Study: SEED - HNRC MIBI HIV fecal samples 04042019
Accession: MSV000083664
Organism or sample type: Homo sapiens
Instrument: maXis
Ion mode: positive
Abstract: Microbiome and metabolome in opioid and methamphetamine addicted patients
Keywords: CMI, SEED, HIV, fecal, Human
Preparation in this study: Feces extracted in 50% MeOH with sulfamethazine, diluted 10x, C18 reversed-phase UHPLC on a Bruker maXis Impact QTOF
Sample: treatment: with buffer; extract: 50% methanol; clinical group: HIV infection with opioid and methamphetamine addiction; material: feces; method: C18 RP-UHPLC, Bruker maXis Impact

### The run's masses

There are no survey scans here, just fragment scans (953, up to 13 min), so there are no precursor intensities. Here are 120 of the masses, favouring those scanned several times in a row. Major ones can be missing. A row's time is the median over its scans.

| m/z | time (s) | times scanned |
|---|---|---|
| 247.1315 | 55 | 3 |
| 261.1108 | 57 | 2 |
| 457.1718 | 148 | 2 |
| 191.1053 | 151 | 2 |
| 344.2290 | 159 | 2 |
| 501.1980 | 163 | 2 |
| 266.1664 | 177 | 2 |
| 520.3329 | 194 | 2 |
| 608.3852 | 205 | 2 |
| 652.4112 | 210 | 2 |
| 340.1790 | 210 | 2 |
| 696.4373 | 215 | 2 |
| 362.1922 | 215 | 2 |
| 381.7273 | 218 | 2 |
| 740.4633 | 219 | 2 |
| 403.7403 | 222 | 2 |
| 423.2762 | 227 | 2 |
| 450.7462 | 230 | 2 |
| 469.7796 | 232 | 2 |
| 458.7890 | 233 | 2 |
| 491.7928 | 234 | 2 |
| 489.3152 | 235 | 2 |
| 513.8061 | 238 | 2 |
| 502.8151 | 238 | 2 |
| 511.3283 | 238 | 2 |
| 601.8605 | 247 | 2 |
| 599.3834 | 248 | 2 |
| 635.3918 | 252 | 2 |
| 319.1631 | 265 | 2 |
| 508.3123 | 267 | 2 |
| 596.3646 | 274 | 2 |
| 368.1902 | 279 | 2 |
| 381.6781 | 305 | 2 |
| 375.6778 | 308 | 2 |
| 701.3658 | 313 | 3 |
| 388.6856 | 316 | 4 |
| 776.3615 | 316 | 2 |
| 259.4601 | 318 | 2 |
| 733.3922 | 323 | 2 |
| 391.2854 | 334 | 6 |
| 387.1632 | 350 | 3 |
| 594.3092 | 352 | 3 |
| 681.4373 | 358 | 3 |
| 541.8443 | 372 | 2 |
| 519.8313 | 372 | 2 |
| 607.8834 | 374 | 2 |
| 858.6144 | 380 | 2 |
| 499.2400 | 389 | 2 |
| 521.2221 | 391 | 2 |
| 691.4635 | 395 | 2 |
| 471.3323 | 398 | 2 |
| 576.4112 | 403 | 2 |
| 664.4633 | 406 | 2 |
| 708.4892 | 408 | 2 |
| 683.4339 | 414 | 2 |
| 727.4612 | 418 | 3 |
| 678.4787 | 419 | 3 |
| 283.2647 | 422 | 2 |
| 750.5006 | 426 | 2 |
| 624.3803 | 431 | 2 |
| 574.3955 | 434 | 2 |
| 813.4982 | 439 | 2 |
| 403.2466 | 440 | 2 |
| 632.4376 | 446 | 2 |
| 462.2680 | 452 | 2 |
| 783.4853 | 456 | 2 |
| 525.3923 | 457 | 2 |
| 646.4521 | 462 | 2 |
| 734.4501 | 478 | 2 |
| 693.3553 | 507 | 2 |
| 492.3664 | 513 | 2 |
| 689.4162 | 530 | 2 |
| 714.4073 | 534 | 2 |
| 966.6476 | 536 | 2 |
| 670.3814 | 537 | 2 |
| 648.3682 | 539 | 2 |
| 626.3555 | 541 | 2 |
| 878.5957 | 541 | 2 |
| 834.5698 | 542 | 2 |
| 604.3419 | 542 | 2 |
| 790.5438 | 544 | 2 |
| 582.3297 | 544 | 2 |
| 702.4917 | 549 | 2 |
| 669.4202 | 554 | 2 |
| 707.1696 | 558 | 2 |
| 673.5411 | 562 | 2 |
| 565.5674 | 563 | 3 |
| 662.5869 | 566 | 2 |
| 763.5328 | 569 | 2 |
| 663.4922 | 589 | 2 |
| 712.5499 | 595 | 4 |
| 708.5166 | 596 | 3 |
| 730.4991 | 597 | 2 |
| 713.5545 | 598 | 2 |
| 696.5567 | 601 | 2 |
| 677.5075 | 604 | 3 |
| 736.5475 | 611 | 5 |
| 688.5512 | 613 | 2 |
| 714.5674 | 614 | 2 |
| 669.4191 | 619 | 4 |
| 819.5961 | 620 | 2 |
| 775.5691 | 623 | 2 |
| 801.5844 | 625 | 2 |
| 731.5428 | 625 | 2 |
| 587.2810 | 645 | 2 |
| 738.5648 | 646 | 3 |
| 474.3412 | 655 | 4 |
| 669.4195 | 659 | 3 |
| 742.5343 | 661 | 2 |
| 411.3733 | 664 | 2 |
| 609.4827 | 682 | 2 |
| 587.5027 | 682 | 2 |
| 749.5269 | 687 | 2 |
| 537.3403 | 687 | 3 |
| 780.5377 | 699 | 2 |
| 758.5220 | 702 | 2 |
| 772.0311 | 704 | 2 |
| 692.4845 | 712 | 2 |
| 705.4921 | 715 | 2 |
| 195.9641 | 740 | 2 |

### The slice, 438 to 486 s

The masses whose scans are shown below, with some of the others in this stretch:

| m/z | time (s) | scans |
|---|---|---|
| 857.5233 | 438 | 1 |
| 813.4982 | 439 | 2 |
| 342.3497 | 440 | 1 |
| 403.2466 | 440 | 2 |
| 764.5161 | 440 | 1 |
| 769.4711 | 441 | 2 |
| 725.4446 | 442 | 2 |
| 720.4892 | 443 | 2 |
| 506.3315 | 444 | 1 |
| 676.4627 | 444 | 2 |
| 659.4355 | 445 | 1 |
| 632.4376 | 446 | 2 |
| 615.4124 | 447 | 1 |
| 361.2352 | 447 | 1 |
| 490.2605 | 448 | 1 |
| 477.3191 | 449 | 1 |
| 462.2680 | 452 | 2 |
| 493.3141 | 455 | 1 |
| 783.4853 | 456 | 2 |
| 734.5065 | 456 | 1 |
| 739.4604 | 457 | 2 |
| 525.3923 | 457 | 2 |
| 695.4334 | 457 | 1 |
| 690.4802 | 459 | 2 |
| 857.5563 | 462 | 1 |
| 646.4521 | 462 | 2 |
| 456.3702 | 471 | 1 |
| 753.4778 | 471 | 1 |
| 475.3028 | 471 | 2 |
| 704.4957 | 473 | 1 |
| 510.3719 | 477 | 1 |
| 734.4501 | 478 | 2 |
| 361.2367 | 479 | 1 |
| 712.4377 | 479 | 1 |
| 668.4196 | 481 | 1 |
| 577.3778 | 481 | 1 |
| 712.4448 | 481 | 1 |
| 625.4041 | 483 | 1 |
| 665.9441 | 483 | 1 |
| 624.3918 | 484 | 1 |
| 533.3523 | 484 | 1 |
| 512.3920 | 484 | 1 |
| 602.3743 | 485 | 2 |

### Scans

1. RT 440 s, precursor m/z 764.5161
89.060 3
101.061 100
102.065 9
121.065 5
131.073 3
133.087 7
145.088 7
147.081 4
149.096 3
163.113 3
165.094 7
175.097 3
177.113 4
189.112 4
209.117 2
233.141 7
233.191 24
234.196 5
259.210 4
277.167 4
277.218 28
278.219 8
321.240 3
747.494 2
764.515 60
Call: Small ions: 133.087 C6H13O3+, 101.061 C5H9O2+. No confident formula. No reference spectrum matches.

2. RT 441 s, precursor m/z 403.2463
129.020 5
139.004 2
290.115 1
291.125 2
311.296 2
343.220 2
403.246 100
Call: Tentative composition C22H36NaO5+. This scan alone may not settle the call.
Ranked candidates for C22H36O5 [M+Na]+: C=C1CCC(C(C)C)C2C1C1CC(C)(O)C(OC(C)=O)CCC(C)(O)C2O1: 8%; CC(=O)OC1(C)CCC(C(C)C)C2C3OC(CC4(C)OC3(C)CCC4O)C21: 7%; CC(=O)OCC=C(CO)CCC1OC1(C)CCC=C(C)C(=O)CCC(C)C (in silico): 5%; other: 80%
Fragment ions: 129.020 C5H5O4+; 290.115 C14H19NaO5+•; 403.246 C22H36NaO5+ (precursor)

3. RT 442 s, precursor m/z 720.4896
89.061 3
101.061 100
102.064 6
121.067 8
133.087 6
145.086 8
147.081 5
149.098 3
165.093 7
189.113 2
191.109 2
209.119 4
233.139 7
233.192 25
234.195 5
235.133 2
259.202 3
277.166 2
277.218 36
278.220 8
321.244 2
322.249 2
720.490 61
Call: Small ions: 133.087 C6H13O3+, 101.061 C5H9O2+. No confident formula. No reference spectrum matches.

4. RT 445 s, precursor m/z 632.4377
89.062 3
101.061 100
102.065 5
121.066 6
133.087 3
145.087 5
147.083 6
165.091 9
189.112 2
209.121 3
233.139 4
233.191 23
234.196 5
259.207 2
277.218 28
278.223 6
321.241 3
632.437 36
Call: C33H62NO10+; most likely C33H58O10 as [M+NH4]+. No structure assigned.
Ranked candidates for C33H58O10 [M+NH4]+: CCC(=O)OCCOCCOCCOCCOCCOCCOCCOCCOc1ccc(C(C)(C)CC(C)(C)C)cc1 (in silico): 8%; CCCCCCCCc1ccc(OCCOCCOCCOCCOCCOCCOCCOCCC(=O)OCC)cc1: 3%; other: 89%
Fragment ions: 101.061 C5H9O2+; 121.066 C8H9O+; 145.087 C7H13O3+; 277.218 C18H29O2+; 632.437 C33H62NO10+ (precursor)

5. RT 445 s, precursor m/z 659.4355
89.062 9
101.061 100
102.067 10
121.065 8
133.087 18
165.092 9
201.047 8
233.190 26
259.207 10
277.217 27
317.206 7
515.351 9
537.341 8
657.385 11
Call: Tentative composition C35H63O11+. Another ion of the same compound would help confirm this.
Fragment ions: 101.061 C5H9O2+; 121.065 C8H9O+; 133.087 C6H13O3+; 165.092 C10H13O2+; 259.207 C18H27O+

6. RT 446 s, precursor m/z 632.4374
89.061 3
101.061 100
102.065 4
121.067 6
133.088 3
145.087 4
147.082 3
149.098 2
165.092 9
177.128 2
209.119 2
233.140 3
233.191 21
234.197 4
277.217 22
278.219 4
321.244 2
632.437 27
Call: C33H62NO10+; most likely C33H58O10 as [M+NH4]+. No structure assigned.
Ranked candidates for C33H58O10 [M+NH4]+: CCC(=O)OCCOCCOCCOCCOCCOCCOCCOCCOc1ccc(C(C)(C)CC(C)(C)C)cc1 (in silico): 8%; CCCCCCCCc1ccc(OCCOCCOCCOCCOCCOCCOCCOCCC(=O)OCC)cc1: 3%; other: 89%
Fragment ions: 101.061 C5H9O2+; 121.067 C8H9O+; 165.092 C10H13O2+; 233.191 C16H25O+; 277.217 C18H29O2+; 632.437 C33H62NO10+ (precursor)

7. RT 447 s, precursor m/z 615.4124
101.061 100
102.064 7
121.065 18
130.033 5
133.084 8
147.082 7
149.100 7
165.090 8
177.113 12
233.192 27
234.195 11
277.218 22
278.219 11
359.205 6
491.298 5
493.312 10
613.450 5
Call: Comes out with scan 4, and together they fit one molecule, C33H58O10, as [M+NH4]+ there and [M+H]+ here. The ion is then C33H59O10+.
Fragment ions: 101.061 C5H9O2+; 121.065 C8H9O+; 147.082 C10H11O+; 177.113 C8H17O4+; 233.192 C16H25O+; 277.218 C18H29O2+

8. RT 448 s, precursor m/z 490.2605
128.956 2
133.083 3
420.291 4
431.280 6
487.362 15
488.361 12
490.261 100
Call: Tentative composition C25H41NNaO5S+. Another ion of the same compound would help confirm this.

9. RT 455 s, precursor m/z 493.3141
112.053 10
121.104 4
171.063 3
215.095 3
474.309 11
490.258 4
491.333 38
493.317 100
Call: Tentative composition C26H46NaO7+. Another ion of the same compound would help confirm this.

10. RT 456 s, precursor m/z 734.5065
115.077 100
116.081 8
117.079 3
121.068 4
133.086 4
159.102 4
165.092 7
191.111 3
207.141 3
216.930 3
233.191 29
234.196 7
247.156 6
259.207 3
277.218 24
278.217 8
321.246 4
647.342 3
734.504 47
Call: [M+NH4]+ of C38H68O12; best candidate, uncertain: CCCCCCCCc1ccc(OCCOCCOCCOCCOCCOCCOCCOCCOCCOCCOC(=O)CCC)cc1. Likely class: Phenol ethers.
Ranked candidates: CCCCCCCCc1ccc(OCCOCCOCCOCCOCCOCCOCCOCCOCCOCCOC(=O)CCC)cc1 as [M+NH4]+: 60%; C=COCCOCCOCCOCCOCCOCCOCCOCCOCCOCCOCCOc1ccc(CCCCCCCC)cc1 as [M+NH4]+: 5%; CCCCCCCCc1ccc(OCCOCCOCCOCCOCCOCCOCCOCCOCCOCCOCCOCCN)cc1 as [M+H]+: 4%; CCCC(=O)OCCOCCOCCOCCOCCOCCOCCOCCOCCOCCOc1ccc(C(C)(C)CC(C)(C)C)cc1 as [M+NH4]+ (in silico): 3%; other: 28%
Fragment ions: 115.077 C6H11O2+; 133.086 C6H13O3+; 165.092 C10H13O2+; 233.191 C16H25O+; 247.156 C12H23O5+; 277.218 C18H29O2+; 321.246 C20H33O3+; 734.504 C38H72NO12+ (precursor)

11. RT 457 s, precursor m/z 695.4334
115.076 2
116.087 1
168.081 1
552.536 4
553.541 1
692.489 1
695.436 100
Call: Ion formula C36H64NaO11+; adduct and structure open. Another ion of the same compound would help confirm this.

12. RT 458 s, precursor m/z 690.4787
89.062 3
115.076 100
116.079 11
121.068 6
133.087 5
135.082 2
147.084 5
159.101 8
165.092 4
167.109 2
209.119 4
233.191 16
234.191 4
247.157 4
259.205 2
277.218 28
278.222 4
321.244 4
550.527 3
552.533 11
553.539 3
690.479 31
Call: [M+NH4]+ of C36H64O11; best candidate, uncertain: CCCCCCCCc1ccc(OCCOCCOCCOCCOCCOCCOCCOCCOCCOC(=O)CCC)cc1.
Ranked candidates: CCCCCCCCc1ccc(OCCOCCOCCOCCOCCOCCOCCOCCOCCOC(=O)CCC)cc1 as [M+NH4]+: 61%; C=COCCOCCOCCOCCOCCOCCOCCOCCOCCOCCOc1ccc(CCCCCCCC)cc1 as [M+NH4]+: 6%; CCCCCCCCc1ccc(OCCOCCOCCOCCOCCOCCOCCOCCOCCOCCOCCN)cc1 as [M+H]+: 5%; other: 28%
Fragment ions: 115.076 C6H11O2+; 133.087 C6H13O3+; 165.092 C10H13O2+; 233.191 C16H25O+; 277.218 C18H29O2+; 321.244 C20H33O3+; 690.479 C36H68NO11+ (precursor)

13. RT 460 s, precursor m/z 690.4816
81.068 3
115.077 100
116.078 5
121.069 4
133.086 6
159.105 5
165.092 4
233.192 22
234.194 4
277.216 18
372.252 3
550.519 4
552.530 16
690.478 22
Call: [M+NH4]+ of C36H64O11; best candidate, uncertain: CCCCCCCCc1ccc(OCCOCCOCCOCCOCCOCCOCCOCCOCCOC(=O)CCC)cc1.
Ranked candidates: CCCCCCCCc1ccc(OCCOCCOCCOCCOCCOCCOCCOCCOCCOC(=O)CCC)cc1 as [M+NH4]+: 61%; C=COCCOCCOCCOCCOCCOCCOCCOCCOCCOCCOc1ccc(CCCCCCCC)cc1 as [M+NH4]+: 6%; CCCCCCCCc1ccc(OCCOCCOCCOCCOCCOCCOCCOCCOCCOCCOCCN)cc1 as [M+H]+: 5%; other: 28%
Fragment ions: 115.077 C6H11O2+; 133.086 C6H13O3+; 165.092 C10H13O2+; 233.192 C16H25O+; 690.478 C36H68NO11+ (precursor)

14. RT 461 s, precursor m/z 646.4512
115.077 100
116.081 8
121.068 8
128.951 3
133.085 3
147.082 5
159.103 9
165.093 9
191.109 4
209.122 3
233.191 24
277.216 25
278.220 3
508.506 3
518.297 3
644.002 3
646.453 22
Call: Small ions: 159.103 C8H15O3+, 115.077 C6H11O2+. No confident formula. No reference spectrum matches.

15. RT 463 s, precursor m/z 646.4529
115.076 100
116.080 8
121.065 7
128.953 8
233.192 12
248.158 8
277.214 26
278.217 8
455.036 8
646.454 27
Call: [M+NH4]+ of C34H60O10; best candidate, uncertain: CCCCCCCCc1ccc(OCCOCCOCCOCCOCCOCCOCCOCCOC(=O)CCC)cc1. Likely class: Benzene and substituted derivatives.
Ranked candidates: CCCCCCCCc1ccc(OCCOCCOCCOCCOCCOCCOCCOCCOC(=O)CCC)cc1 as [M+NH4]+: 69%; CCCCCCCCc1ccc(OCCOCCOCCOCCOCCOCCOCCOCCOCCOCCN)cc1 as [M+H]+: 5%; C=COCCOCCOCCOCCOCCOCCOCCOCCOCCOc1ccc(CCCCCCCC)cc1 as [M+NH4]+: 5%; other: 21%
Fragment ions: 115.076 C6H11O2+; 121.065 C8H9O+; 233.192 C16H25O+; 646.454 C34H64NO10+ (precursor)

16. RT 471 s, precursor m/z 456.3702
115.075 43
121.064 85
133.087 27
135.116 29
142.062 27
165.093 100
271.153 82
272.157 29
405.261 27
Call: Ion formula C26H50NO5+; adduct and structure open. This scan alone may not settle the call.

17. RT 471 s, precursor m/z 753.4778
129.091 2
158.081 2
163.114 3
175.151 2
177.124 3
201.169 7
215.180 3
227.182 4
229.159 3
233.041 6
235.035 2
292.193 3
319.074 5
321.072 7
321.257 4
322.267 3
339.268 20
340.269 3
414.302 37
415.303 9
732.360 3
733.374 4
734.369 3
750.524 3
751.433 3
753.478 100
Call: Tentative composition C39H70NaO12+. Another ion of the same compound would help confirm this.
Fragment ions: 129.091 C7H13O2+; 215.180 C16H23+; 227.182 C17H23+; 229.159 C14H22NaO+; 339.268 C22H36NaO+; 753.478 C39H70NaO12+ (precursor)

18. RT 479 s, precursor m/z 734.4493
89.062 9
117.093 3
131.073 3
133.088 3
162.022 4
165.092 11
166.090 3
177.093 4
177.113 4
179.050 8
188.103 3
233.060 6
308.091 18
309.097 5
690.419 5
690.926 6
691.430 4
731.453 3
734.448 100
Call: Small ions: 133.088 C6H13O3+, 117.093 C6H13O2+. No confident formula. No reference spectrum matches.

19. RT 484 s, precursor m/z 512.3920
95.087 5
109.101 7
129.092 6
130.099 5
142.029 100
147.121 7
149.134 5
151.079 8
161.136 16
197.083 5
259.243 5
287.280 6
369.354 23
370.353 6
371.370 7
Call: Small ions: 149.134 C11H17+, 109.101 C8H13+. No confident formula. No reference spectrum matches.

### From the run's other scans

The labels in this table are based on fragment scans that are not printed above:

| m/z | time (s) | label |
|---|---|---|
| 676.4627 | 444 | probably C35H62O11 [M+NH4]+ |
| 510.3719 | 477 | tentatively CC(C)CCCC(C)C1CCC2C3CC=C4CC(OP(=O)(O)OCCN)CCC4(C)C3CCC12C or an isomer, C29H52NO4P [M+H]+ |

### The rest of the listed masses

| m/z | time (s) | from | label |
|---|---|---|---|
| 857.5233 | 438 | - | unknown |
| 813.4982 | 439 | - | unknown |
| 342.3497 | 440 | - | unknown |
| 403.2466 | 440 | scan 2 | tentatively C22H36NaO5+ |
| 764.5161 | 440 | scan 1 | unknown |
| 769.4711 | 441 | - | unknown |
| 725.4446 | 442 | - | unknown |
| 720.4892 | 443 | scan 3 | unknown |
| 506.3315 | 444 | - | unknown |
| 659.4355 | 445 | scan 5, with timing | probably [M+H]+ of the molecule that gives 676.4627 (C35H62O11) |
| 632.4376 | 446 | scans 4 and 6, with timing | probably [M+NH4]+ of the molecule that gives 615.4124 (C33H58O10) |
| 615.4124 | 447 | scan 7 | probably C33H58O10 [M+H]+ |
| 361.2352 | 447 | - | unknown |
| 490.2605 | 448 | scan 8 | tentatively C25H41NNaO5S+ |
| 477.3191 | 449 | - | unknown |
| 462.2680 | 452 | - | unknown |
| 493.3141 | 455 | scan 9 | tentatively C26H46NaO7+ |
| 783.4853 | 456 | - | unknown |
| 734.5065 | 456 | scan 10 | tentatively CCCCCCCCc1ccc(OCCOCCOCCOCCOCCOCCOCCOCCOCCOCCOC(=O)CCC)cc1, C38H68O12 [M+NH4]+, usually a lab contaminant |
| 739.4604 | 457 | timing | probably [M+Na]+ of the molecule that gives 734.5065 (C38H68O12), usually a lab contaminant |
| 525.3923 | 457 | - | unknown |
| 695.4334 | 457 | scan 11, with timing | probably [M+Na]+ of the molecule that gives 690.4802 (C36H64O11), usually a lab contaminant |
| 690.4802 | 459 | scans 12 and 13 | tentatively CCCCCCCCc1ccc(OCCOCCOCCOCCOCCOCCOCCOCCOCCOC(=O)CCC)cc1, C36H64O11 [M+NH4]+, usually a lab contaminant |
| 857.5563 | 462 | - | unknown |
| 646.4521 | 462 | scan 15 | tentatively CCCCCCCCc1ccc(OCCOCCOCCOCCOCCOCCOCCOCCOC(=O)CCC)cc1, C34H60O10 [M+NH4]+, usually a lab contaminant |
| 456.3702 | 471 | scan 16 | probably C26H50NO5+ |
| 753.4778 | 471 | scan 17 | tentatively C39H70NaO12+ |
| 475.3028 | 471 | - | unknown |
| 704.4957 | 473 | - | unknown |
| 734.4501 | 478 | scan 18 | unknown |
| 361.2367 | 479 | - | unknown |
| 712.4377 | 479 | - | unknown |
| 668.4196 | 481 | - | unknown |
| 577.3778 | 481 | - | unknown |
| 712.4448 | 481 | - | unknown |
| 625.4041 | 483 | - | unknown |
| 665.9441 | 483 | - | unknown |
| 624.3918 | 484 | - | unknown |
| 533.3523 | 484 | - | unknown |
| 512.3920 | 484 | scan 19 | unknown |
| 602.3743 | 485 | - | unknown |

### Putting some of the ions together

- At 444 s, 2 masses probably come from one molecule, C35H62O11: 676.4627 [M+NH4]+ and 659.4355 [M+H]+.
- At 447 s, 2 masses probably come from one molecule, C33H58O10: 615.4124 [M+H]+ and 632.4376 [M+NH4]+.
- At 456 s, 2 masses probably come from one molecule, tentatively CCCCCCCCc1ccc(OCCOCCOCCOCCOCCOCCOCCOCCOCCOCCOC(=O)CCC)cc1 (C38H68O12), usually a lab contaminant: 734.5065 [M+NH4]+ and 739.4604 [M+Na]+.
- At 459 s, 2 masses probably come from one molecule, tentatively CCCCCCCCc1ccc(OCCOCCOCCOCCOCCOCCOCCOCCOCCOC(=O)CCC)cc1 (C36H64O11), usually a lab contaminant: 690.4802 [M+NH4]+ and 695.4334 [M+Na]+.